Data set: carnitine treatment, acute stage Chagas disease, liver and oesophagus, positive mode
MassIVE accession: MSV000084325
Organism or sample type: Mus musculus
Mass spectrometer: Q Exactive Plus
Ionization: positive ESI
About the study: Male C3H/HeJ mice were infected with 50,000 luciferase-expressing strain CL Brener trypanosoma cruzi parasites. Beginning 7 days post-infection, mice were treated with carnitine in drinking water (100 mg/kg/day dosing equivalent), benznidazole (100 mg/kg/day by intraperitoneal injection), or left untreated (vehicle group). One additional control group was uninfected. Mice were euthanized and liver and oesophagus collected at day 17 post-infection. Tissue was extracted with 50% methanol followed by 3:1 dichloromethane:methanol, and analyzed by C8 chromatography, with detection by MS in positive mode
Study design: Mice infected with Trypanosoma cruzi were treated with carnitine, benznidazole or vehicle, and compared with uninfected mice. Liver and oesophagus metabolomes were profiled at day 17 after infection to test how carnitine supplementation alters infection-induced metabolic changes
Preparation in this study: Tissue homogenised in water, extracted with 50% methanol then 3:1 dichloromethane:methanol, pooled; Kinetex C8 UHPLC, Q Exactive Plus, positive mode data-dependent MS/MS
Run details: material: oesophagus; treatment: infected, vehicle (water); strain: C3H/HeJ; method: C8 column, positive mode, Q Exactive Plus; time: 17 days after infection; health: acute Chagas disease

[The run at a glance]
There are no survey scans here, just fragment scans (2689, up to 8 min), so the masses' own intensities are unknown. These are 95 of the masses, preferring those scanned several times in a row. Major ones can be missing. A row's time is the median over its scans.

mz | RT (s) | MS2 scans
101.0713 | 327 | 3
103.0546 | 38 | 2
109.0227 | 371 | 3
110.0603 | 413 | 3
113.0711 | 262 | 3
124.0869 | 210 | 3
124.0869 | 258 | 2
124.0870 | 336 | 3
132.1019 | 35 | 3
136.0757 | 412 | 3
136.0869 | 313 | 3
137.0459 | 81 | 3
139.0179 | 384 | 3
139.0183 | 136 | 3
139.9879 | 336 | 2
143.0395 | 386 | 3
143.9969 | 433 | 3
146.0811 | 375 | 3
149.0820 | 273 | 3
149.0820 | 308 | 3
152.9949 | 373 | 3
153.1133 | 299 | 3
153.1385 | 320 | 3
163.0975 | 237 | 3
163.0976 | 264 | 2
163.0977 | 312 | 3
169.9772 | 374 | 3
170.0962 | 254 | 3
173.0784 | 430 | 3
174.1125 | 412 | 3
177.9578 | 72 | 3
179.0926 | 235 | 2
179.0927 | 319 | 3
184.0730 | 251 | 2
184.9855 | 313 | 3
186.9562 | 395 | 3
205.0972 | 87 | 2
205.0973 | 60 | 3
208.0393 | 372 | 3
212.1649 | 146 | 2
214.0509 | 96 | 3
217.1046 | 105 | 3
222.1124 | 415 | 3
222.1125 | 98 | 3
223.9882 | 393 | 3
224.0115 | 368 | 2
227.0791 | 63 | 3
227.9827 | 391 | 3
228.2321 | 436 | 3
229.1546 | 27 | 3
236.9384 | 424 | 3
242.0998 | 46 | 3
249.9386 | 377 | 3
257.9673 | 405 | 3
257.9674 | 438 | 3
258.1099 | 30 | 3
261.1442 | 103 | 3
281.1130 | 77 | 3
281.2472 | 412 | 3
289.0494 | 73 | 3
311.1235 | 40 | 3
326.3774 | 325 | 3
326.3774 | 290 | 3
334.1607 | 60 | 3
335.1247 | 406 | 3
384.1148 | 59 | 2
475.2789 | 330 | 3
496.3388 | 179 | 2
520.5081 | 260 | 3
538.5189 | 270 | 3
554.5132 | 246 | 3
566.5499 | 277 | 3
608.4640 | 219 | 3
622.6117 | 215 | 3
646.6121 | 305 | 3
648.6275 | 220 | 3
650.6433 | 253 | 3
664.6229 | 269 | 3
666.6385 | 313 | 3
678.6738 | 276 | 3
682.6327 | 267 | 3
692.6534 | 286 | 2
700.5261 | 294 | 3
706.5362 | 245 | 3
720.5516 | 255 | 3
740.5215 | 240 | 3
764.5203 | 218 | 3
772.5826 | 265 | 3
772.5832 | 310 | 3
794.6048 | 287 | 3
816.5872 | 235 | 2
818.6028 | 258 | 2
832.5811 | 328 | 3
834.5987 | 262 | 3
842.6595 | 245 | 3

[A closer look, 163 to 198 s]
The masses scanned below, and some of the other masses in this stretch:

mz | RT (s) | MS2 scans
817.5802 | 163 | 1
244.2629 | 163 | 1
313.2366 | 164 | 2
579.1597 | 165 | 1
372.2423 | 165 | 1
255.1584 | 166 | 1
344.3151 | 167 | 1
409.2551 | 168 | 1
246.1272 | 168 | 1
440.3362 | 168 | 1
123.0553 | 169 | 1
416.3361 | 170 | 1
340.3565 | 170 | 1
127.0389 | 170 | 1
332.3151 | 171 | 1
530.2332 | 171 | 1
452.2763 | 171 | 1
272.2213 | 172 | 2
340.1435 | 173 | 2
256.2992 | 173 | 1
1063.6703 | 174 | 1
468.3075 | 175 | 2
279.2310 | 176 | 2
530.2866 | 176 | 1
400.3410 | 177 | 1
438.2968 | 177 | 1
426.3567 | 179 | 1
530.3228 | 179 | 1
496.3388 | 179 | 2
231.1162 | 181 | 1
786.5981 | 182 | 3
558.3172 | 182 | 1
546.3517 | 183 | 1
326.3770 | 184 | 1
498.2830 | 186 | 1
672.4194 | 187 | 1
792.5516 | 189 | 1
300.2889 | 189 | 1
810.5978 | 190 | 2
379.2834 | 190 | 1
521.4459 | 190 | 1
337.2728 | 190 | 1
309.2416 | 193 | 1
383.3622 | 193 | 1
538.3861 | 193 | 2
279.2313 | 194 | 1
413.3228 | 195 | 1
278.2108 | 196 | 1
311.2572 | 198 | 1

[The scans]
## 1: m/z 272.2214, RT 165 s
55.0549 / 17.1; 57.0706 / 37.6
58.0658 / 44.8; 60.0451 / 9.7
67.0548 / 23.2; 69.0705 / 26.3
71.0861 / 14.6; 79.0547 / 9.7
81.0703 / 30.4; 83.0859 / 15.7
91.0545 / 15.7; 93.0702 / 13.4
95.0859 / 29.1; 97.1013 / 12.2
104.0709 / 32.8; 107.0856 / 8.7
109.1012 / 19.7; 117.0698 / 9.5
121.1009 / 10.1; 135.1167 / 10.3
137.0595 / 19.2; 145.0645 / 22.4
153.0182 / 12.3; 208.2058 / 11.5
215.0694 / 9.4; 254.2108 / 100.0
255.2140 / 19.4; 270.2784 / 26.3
Ion formula C15H30NO3+; adduct and structure open.
Annotated peaks:
55.0549 C4H7+
57.0706 C4H9+
58.0658 C3H8N+
60.0451 C2H6NO+
67.0548 C5H7+
69.0705 C5H9+
71.0861 C5H11+
79.0547 C6H7+
81.0703 C6H9+
83.0859 C6H11+
91.0545 C7H7+
93.0702 C7H9+
95.0859 C7H11+
97.1013 C7H13+
104.0709 C4H10NO2+
107.0856 C8H11+
109.1012 C8H13+
117.0698 C9H9+
121.1009 C9H13+
135.1167 C10H15+
137.0595 C8H9O2+
208.2058 C14H26N+
254.2108 C15H28NO2+

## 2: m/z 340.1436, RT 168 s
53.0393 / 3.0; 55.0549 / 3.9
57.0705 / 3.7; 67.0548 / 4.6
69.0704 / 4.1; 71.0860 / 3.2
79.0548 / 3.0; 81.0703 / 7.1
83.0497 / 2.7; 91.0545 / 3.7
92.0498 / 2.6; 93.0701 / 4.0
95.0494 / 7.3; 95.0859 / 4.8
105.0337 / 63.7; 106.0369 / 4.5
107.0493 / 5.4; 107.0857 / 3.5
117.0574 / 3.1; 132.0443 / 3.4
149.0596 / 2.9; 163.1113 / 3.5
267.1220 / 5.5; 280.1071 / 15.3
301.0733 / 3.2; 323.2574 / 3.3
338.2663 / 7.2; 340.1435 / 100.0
Tentative composition C22H18N3O+.
Structure candidates for C22H17N3O [M+H]+, most likely first:
N-(1,3-diphenylpyrazol-5-yl)benzamide, O=C(Nc1cc(-c2ccccc2)nn1-c1ccccc1)c1ccccc1 40%
none of these 60%
Annotated peaks:
53.0393 C4H5+
55.0549 C4H7+
57.0705 C4H9+
67.0548 C5H7+
69.0704 C5H9+
79.0548 C6H7+
81.0703 C6H9+
83.0497 C5H7O+
91.0545 C7H7+
92.0498 C6H6N+
93.0701 C7H9+
95.0494 C6H7O+
105.0337 C7H5O+
107.0493 C7H7O+
107.0857 C8H11+
132.0443 C8H6NO+
340.1435 C22H18N3O+ (precursor)

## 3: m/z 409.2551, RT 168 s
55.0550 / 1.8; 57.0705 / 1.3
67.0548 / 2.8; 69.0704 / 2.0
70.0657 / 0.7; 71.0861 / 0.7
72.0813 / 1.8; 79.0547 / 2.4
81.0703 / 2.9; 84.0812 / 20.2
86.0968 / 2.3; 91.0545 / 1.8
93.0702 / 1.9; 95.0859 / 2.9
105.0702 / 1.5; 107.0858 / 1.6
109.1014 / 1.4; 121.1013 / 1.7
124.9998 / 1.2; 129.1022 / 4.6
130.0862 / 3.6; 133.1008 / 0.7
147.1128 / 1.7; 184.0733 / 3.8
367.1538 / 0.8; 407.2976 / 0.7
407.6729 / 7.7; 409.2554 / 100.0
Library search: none. No formula scored well. Small ions: 147.1128 C6H15N2O2+, 121.1013 C9H13+, 109.1014 C8H13+, 107.0858 C8H11+, 105.0702 C8H9+, 95.0859 C7H11+, 93.0702 C7H9+, 91.0545 C7H7+, 86.0968 C5H12N+, 84.0812 C5H10N+, 81.0703 C6H9+, 79.0547 C6H7+, 72.0813 C4H10N+, 69.0704 C5H9+, 67.0548 C5H7+, 57.0705 C4H9+, 55.0550 C4H7+.

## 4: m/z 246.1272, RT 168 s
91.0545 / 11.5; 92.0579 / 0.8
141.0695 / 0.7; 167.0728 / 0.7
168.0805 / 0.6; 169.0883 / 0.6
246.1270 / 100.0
Tentative composition C18H16N+.
Annotated peaks:
91.0545 C7H7+
141.0695 C11H9+
168.0805 C12H10N+
246.1270 C18H16N+ (precursor)

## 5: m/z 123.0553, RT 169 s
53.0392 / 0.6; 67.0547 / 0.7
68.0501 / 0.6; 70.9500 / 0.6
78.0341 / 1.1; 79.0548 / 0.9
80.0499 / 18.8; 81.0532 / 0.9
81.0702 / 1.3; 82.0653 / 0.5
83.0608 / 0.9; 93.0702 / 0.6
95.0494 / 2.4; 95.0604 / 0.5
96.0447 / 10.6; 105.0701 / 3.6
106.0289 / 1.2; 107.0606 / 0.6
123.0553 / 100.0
C6H6N2O, [M+H]+: Nicotinamide or an isomer (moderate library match). NC(=O)c1cccnc1 Alternative with the same formula: Isonicotinamide (NC(=O)c1ccncc1). Belongs to Pyridines and derivatives.
Annotated peaks:
53.0392 C4H5+
68.0501 C4H6N+
78.0341 C5H4N+
80.0499 C5H6N+
95.0604 C5H7N2+
96.0447 C5H6NO+
106.0289 C6H4NO+
123.0553 C6H7N2O+ (precursor)

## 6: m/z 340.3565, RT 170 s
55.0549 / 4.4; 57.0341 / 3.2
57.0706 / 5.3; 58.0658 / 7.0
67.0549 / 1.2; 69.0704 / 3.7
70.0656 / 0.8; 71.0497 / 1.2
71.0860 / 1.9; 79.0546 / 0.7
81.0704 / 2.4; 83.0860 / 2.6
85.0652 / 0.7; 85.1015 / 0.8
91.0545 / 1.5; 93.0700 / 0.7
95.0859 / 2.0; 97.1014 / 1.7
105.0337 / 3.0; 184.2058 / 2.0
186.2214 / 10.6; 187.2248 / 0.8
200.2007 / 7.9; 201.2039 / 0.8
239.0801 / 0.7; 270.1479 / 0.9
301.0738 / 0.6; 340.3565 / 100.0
Ion formula C22H46NO+; adduct and structure open.
Annotated peaks:
55.0549 C4H7+
57.0341 C3H5O+
57.0706 C4H9+
58.0658 C3H8N+
67.0549 C5H7+
69.0704 C5H9+
70.0656 C4H8N+
71.0497 C4H7O+
71.0860 C5H11+
79.0546 C6H7+
81.0704 C6H9+
83.0860 C6H11+
85.0652 C5H9O+
85.1015 C6H13+
93.0700 C7H9+
95.0859 C7H11+
97.1014 C7H13+
184.2058 C12H26N+
186.2214 C12H28N+
200.2007 C12H26NO+
340.3565 C22H46NO+ (precursor)

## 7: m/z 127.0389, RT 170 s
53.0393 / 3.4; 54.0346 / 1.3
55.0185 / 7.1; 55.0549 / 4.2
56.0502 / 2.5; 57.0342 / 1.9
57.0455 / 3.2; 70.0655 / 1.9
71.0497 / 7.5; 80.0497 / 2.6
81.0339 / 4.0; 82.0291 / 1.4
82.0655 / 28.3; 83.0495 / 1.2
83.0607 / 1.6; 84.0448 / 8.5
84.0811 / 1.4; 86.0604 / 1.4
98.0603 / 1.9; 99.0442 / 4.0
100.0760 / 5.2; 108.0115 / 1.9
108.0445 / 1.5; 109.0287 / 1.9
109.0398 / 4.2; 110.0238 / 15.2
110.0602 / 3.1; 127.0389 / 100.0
Tentative composition C6H7O3+.

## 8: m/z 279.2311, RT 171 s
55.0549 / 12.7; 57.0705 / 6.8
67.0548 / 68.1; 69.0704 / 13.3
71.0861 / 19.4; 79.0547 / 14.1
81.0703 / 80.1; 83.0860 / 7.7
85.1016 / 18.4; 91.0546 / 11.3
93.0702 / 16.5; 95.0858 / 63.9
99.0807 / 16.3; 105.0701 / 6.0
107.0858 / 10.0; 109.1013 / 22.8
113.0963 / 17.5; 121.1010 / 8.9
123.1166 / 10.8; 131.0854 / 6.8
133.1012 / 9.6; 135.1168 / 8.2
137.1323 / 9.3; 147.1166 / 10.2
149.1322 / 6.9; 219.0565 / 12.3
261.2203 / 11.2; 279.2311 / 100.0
Ion formula C18H31O2+; adduct and structure open. Class: Fatty Acyls.
Annotated peaks:
55.0549 C4H7+
57.0705 C4H9+
67.0548 C5H7+
69.0704 C5H9+
71.0861 C5H11+
79.0547 C6H7+
81.0703 C6H9+
83.0860 C6H11+
85.1016 C6H13+
91.0546 C7H7+
93.0702 C7H9+
95.0858 C7H11+
99.0807 C6H11O+
105.0701 C8H9+
107.0858 C8H11+
109.1013 C8H13+
113.0963 C7H13O+
121.1010 C9H13+
123.1166 C9H15+
131.0854 C10H11+
133.1012 C10H13+
135.1168 C10H15+
137.1323 C10H17+
147.1166 C11H15+
149.1322 C11H17+
279.2311 C18H31O2+ (precursor)

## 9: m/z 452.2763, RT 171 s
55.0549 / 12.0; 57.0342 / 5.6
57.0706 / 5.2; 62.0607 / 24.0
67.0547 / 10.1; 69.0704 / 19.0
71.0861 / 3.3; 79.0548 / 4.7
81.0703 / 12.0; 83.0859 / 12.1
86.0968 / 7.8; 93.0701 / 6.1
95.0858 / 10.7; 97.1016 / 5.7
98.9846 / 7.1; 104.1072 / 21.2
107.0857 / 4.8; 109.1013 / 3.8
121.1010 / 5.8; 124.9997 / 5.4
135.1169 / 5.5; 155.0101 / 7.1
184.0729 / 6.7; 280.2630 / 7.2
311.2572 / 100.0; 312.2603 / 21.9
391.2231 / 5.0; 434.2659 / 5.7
Ion formula C21H43NO7P+; adduct and structure open. Class: Glycerophospholipids.
Annotated peaks:
55.0549 C4H7+
57.0342 C3H5O+
57.0706 C4H9+
62.0607 C2H8NO+
67.0547 C5H7+
69.0704 C5H9+
79.0548 C6H7+
81.0703 C6H9+
83.0859 C6H11+
86.0968 C5H12N+
93.0701 C7H9+
95.0858 C7H11+
97.1016 C7H13+
98.9846 H4O4P+
104.1072 C5H14NO+
107.0857 C8H11+
121.1010 C9H13+
124.9997 C2H6O4P+
135.1169 C10H15+
155.0101 C3H8O5P+
184.0729 C5H15NO4P+
280.2630 C18H34NO+
311.2572 C19H35O3+
391.2231 C19H36O6P+
434.2659 C21H41NO6P+

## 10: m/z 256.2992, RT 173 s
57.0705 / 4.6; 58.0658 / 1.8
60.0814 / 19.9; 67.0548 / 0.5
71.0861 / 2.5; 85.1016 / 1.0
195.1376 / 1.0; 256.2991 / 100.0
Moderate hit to Trimethyltetradecylammonium, C(CCCCCCC)CCCCCC[N+](C)(C)C; C17H38N as [M]+. The formula is firmer than the structure. The spectrum does not place double bonds or branches. (Organic nitrogen compounds / Organonitrogen compounds).
Annotated peaks:
57.0705 C4H9+
58.0658 C3H8N+
60.0814 C3H10N+
71.0861 C5H11+
85.1016 C6H13+
256.2991 C17H38N+ (precursor)

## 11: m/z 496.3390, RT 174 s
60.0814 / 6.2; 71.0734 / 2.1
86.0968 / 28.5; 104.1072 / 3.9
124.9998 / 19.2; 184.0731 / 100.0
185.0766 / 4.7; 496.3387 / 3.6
[M+H]+ of LPC 16:0, C24H50NO7P (rule-based lipid annotation). The spectrum gives chain length, not branching or attachment site.
Annotated peaks:
60.0814 C3H10N+
86.0968 C5H12N+
124.9998 C2H6O4P+
184.0731 C5H15NO4P+
496.3387 C24H51NO7P+ (precursor)

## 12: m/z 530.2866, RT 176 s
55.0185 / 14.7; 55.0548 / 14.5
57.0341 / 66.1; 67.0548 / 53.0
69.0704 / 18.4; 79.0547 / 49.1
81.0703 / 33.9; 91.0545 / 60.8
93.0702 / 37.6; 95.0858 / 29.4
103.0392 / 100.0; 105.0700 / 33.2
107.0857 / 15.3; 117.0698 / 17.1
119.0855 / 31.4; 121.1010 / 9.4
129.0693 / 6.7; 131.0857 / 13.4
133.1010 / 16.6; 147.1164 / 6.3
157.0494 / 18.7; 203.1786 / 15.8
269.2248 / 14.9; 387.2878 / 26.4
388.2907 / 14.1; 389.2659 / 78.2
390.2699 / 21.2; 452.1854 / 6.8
Ion formula C26H45NO8P+; adduct and structure open. Class: Glycerophospholipids.
Annotated peaks:
55.0185 C3H3O+
55.0548 C4H7+
57.0341 C3H5O+
67.0548 C5H7+
69.0704 C5H9+
79.0547 C6H7+
81.0703 C6H9+
91.0545 C7H7+
93.0702 C7H9+
95.0858 C7H11+
103.0392 C4H7O3+
105.0700 C8H9+
107.0857 C8H11+
117.0698 C9H9+
119.0855 C9H11+
121.1010 C9H13+
129.0693 C10H9+
131.0857 C10H11+
133.1010 C10H13+
147.1164 C11H15+
157.0494 C7H9O4+

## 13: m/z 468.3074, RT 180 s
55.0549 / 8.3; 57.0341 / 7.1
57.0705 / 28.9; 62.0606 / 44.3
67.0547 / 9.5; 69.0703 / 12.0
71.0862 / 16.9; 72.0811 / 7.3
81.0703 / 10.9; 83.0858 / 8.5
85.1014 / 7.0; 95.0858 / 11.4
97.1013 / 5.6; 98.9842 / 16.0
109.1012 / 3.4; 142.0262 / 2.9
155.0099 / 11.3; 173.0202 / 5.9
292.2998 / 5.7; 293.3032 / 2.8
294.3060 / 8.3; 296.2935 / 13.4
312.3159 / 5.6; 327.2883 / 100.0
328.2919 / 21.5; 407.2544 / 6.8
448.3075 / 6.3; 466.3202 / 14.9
Fragments are those of a lysophosphatidylethanolamine. Mass fits LPE 17:0, C22H46NO7P, as [M+H]+.
Annotated peaks:
55.0549 C4H7+
57.0341 C3H5O+
57.0705 C4H9+
62.0606 C2H8NO+
67.0547 C5H7+
69.0703 C5H9+
71.0862 C5H11+
72.0811 C4H10N+
81.0703 C6H9+
83.0858 C6H11+
85.1014 C6H13+
95.0858 C7H11+
97.1013 C7H13+
98.9842 H4O4P+
155.0099 C3H8O5P+
292.2998 C20H38N+
327.2883 C20H39O3+
407.2544 C20H40O6P+

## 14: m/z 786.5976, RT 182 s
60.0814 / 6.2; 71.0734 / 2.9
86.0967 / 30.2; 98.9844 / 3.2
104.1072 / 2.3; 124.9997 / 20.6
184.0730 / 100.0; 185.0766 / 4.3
[M+H]+ of PC 36:2, C44H84NO8P (rule-based lipid annotation). Sum composition; the individual chains are not resolved.
Annotated peaks:
60.0814 C3H10N+
86.0967 C5H12N+
124.9997 C2H6O4P+
184.0730 C5H15NO4P+

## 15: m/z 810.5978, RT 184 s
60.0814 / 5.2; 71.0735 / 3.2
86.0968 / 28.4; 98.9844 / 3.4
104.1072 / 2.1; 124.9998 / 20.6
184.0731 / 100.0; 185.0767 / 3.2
Level 3: PC 38:4 | C46H84NO8P | [M+H]+. Only the total of carbons and double bonds is known.
Annotated peaks:
60.0814 C3H10N+
86.0968 C5H12N+
124.9998 C2H6O4P+
184.0731 C5H15NO4P+

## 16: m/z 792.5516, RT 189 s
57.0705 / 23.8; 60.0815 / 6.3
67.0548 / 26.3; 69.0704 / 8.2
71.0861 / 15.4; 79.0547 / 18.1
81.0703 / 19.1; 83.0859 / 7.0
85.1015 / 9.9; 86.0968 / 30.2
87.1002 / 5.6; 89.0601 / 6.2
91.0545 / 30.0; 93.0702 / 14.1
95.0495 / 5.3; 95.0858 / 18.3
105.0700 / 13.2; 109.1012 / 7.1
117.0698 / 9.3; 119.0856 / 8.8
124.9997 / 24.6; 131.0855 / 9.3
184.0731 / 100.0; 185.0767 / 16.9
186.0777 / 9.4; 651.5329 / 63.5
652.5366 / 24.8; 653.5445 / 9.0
Tentative composition C45H79NO8P+. Class: Glycerophospholipids.
Annotated peaks:
57.0705 C4H9+
60.0815 C3H10N+
67.0548 C5H7+
69.0704 C5H9+
71.0861 C5H11+
79.0547 C6H7+
81.0703 C6H9+
83.0859 C6H11+
85.1015 C6H13+
86.0968 C5H12N+
91.0545 C7H7+
93.0702 C7H9+
95.0495 C6H7O+
95.0858 C7H11+
105.0700 C8H9+
109.1012 C8H13+
117.0698 C9H9+
119.0856 C9H11+
124.9997 C2H6O4P+
131.0855 C10H11+
184.0731 C5H15NO4P+

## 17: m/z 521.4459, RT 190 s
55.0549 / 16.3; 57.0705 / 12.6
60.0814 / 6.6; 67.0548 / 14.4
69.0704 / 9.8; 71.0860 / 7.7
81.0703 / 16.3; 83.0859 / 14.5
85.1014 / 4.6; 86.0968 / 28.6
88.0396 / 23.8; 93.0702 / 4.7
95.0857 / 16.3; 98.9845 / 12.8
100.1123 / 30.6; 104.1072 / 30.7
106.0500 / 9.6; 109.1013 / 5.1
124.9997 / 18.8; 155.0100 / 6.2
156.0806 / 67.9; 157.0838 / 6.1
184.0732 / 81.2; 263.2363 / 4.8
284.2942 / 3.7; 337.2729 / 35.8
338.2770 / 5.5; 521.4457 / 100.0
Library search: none. No formula scored well. Small ions: 156.0806 C11H10N+, 109.1013 C8H13+, 106.0500 C3H8NO3+, 104.1072 C5H14NO+, 100.1123 C6H14N+, 95.0857 C7H11+, 93.0702 C7H9+, 88.0396 C3H6NO2+, 86.0968 C5H12N+, 85.1014 C6H13+, 83.0859 C6H11+, 81.0703 C6H9+, 71.0860 C5H11+, 69.0704 C5H9+, 67.0548 C5H7+, 60.0814 C3H10N+, 57.0705 C4H9+, 55.0549 C4H7+.

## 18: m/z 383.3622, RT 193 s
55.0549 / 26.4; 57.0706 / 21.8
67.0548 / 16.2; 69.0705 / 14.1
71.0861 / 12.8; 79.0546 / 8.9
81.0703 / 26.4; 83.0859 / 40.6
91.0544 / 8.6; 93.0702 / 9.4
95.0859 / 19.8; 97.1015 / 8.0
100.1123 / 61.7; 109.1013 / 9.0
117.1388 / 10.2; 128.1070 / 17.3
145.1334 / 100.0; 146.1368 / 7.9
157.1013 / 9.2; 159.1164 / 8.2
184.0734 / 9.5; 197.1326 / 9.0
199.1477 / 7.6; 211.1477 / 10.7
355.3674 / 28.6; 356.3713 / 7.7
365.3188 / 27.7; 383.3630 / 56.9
Ion C23H47N2O2+, likely [M+H]+ of C23H46N2O2; structure open.
Annotated peaks:
55.0549 C4H7+
57.0706 C4H9+
67.0548 C5H7+
69.0705 C5H9+
71.0861 C5H11+
79.0546 C6H7+
81.0703 C6H9+
83.0859 C6H11+
91.0544 C7H7+
93.0702 C7H9+
95.0859 C7H11+
97.1015 C7H13+
100.1123 C6H14N+
109.1013 C8H13+
117.1388 C6H17N2+
128.1070 C7H14NO+
145.1334 C7H17N2O+
157.1013 C12H13+
159.1164 C12H15+
199.1477 C15H19+
355.3674 C22H47N2O+
383.3630 C23H47N2O2+ (precursor)

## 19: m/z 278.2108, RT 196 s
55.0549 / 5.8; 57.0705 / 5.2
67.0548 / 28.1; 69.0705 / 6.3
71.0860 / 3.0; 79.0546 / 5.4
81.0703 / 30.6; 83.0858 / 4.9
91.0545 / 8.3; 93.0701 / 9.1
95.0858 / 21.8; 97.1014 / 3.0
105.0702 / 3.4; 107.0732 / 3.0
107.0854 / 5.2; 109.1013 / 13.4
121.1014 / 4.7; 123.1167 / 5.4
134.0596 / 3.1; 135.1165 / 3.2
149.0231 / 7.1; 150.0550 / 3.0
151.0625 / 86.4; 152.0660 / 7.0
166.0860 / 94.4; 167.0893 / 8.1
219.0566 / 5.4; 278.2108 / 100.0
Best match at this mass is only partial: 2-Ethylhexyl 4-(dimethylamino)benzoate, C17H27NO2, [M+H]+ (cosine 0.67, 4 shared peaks). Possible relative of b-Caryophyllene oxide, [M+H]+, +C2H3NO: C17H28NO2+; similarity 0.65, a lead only. Tentative formulas, best first: C17H28NO2+, score 0.83. If right, neutral C17H27NO2, [M+H]+. Assuming C17H28NO2+: fragment formulas: 166.0860 C9H12NO2+, 123.1167 C9H15+, 121.1014 C9H13+, 109.1013 C8H13+, 107.0854 C8H11+, 95.0858 C7H11+, 93.0701 C7H9+, 91.0545 C7H7+, 83.0858 C6H11+, 81.0703 C6H9+, 79.0546 C6H7+, 69.0705 C5H9+, 67.0548 C5H7+, 57.0705 C4H9+, 55.0549 C4H7+.

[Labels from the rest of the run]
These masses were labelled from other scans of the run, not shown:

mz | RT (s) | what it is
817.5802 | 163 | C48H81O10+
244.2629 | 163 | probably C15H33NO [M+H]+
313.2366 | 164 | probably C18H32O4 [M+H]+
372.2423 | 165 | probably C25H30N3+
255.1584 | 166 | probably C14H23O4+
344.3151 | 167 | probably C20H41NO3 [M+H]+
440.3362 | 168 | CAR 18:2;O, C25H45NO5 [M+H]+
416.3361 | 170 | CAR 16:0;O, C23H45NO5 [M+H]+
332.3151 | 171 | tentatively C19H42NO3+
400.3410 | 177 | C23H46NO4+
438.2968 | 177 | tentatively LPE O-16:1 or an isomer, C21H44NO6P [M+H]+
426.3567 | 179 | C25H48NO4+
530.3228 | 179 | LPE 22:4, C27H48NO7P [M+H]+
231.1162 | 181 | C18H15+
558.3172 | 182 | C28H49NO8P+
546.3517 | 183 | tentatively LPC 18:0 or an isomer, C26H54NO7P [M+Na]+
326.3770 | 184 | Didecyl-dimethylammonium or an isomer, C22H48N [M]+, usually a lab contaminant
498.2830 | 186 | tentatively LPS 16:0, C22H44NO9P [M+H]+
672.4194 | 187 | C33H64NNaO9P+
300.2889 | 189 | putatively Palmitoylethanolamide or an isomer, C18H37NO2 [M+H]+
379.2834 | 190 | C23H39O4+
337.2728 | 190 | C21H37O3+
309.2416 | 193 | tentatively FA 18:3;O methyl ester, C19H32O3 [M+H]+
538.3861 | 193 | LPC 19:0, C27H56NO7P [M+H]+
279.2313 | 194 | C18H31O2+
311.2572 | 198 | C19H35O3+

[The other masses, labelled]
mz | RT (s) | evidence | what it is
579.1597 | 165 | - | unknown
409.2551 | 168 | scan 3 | unknown
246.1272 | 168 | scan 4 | tentatively C18H16N+
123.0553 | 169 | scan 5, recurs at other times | tentatively Nicotinamide or an isomer, C6H6N2O [M+H]+ (perhaps background, or a peak's tail)
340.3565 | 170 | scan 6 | C22H46NO+
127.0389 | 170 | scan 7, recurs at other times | tentatively C6H7O3+ (perhaps background, or a peak's tail)
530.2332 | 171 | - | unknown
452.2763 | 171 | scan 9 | C21H43NO7P+
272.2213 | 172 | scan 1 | C15H30NO3+
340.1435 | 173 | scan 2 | tentatively C22H18N3O+
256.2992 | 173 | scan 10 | tentatively Trimethyltetradecylammonium or an isomer, C17H38N [M]+, usually a lab contaminant
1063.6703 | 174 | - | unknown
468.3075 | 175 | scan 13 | LPE 17:0, C22H46NO7P [M+H]+
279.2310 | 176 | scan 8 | C18H31O2+
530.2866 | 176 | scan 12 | C26H45NO8P+
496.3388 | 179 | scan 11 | LPC 16:0, C24H50NO7P [M+H]+
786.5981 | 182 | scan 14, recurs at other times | PC 36:2, C44H84NO8P [M+H]+ (perhaps background, or a peak's tail)
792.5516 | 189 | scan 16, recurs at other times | tentatively C45H79NO8P+ (perhaps background, or a peak's tail)
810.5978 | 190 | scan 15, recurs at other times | PC 38:4, C46H84NO8P [M+H]+ (perhaps background, or a peak's tail)
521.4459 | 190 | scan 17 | unknown
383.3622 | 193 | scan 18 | probably C23H46N2O2 [M+H]+
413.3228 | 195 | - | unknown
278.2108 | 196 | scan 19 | unknown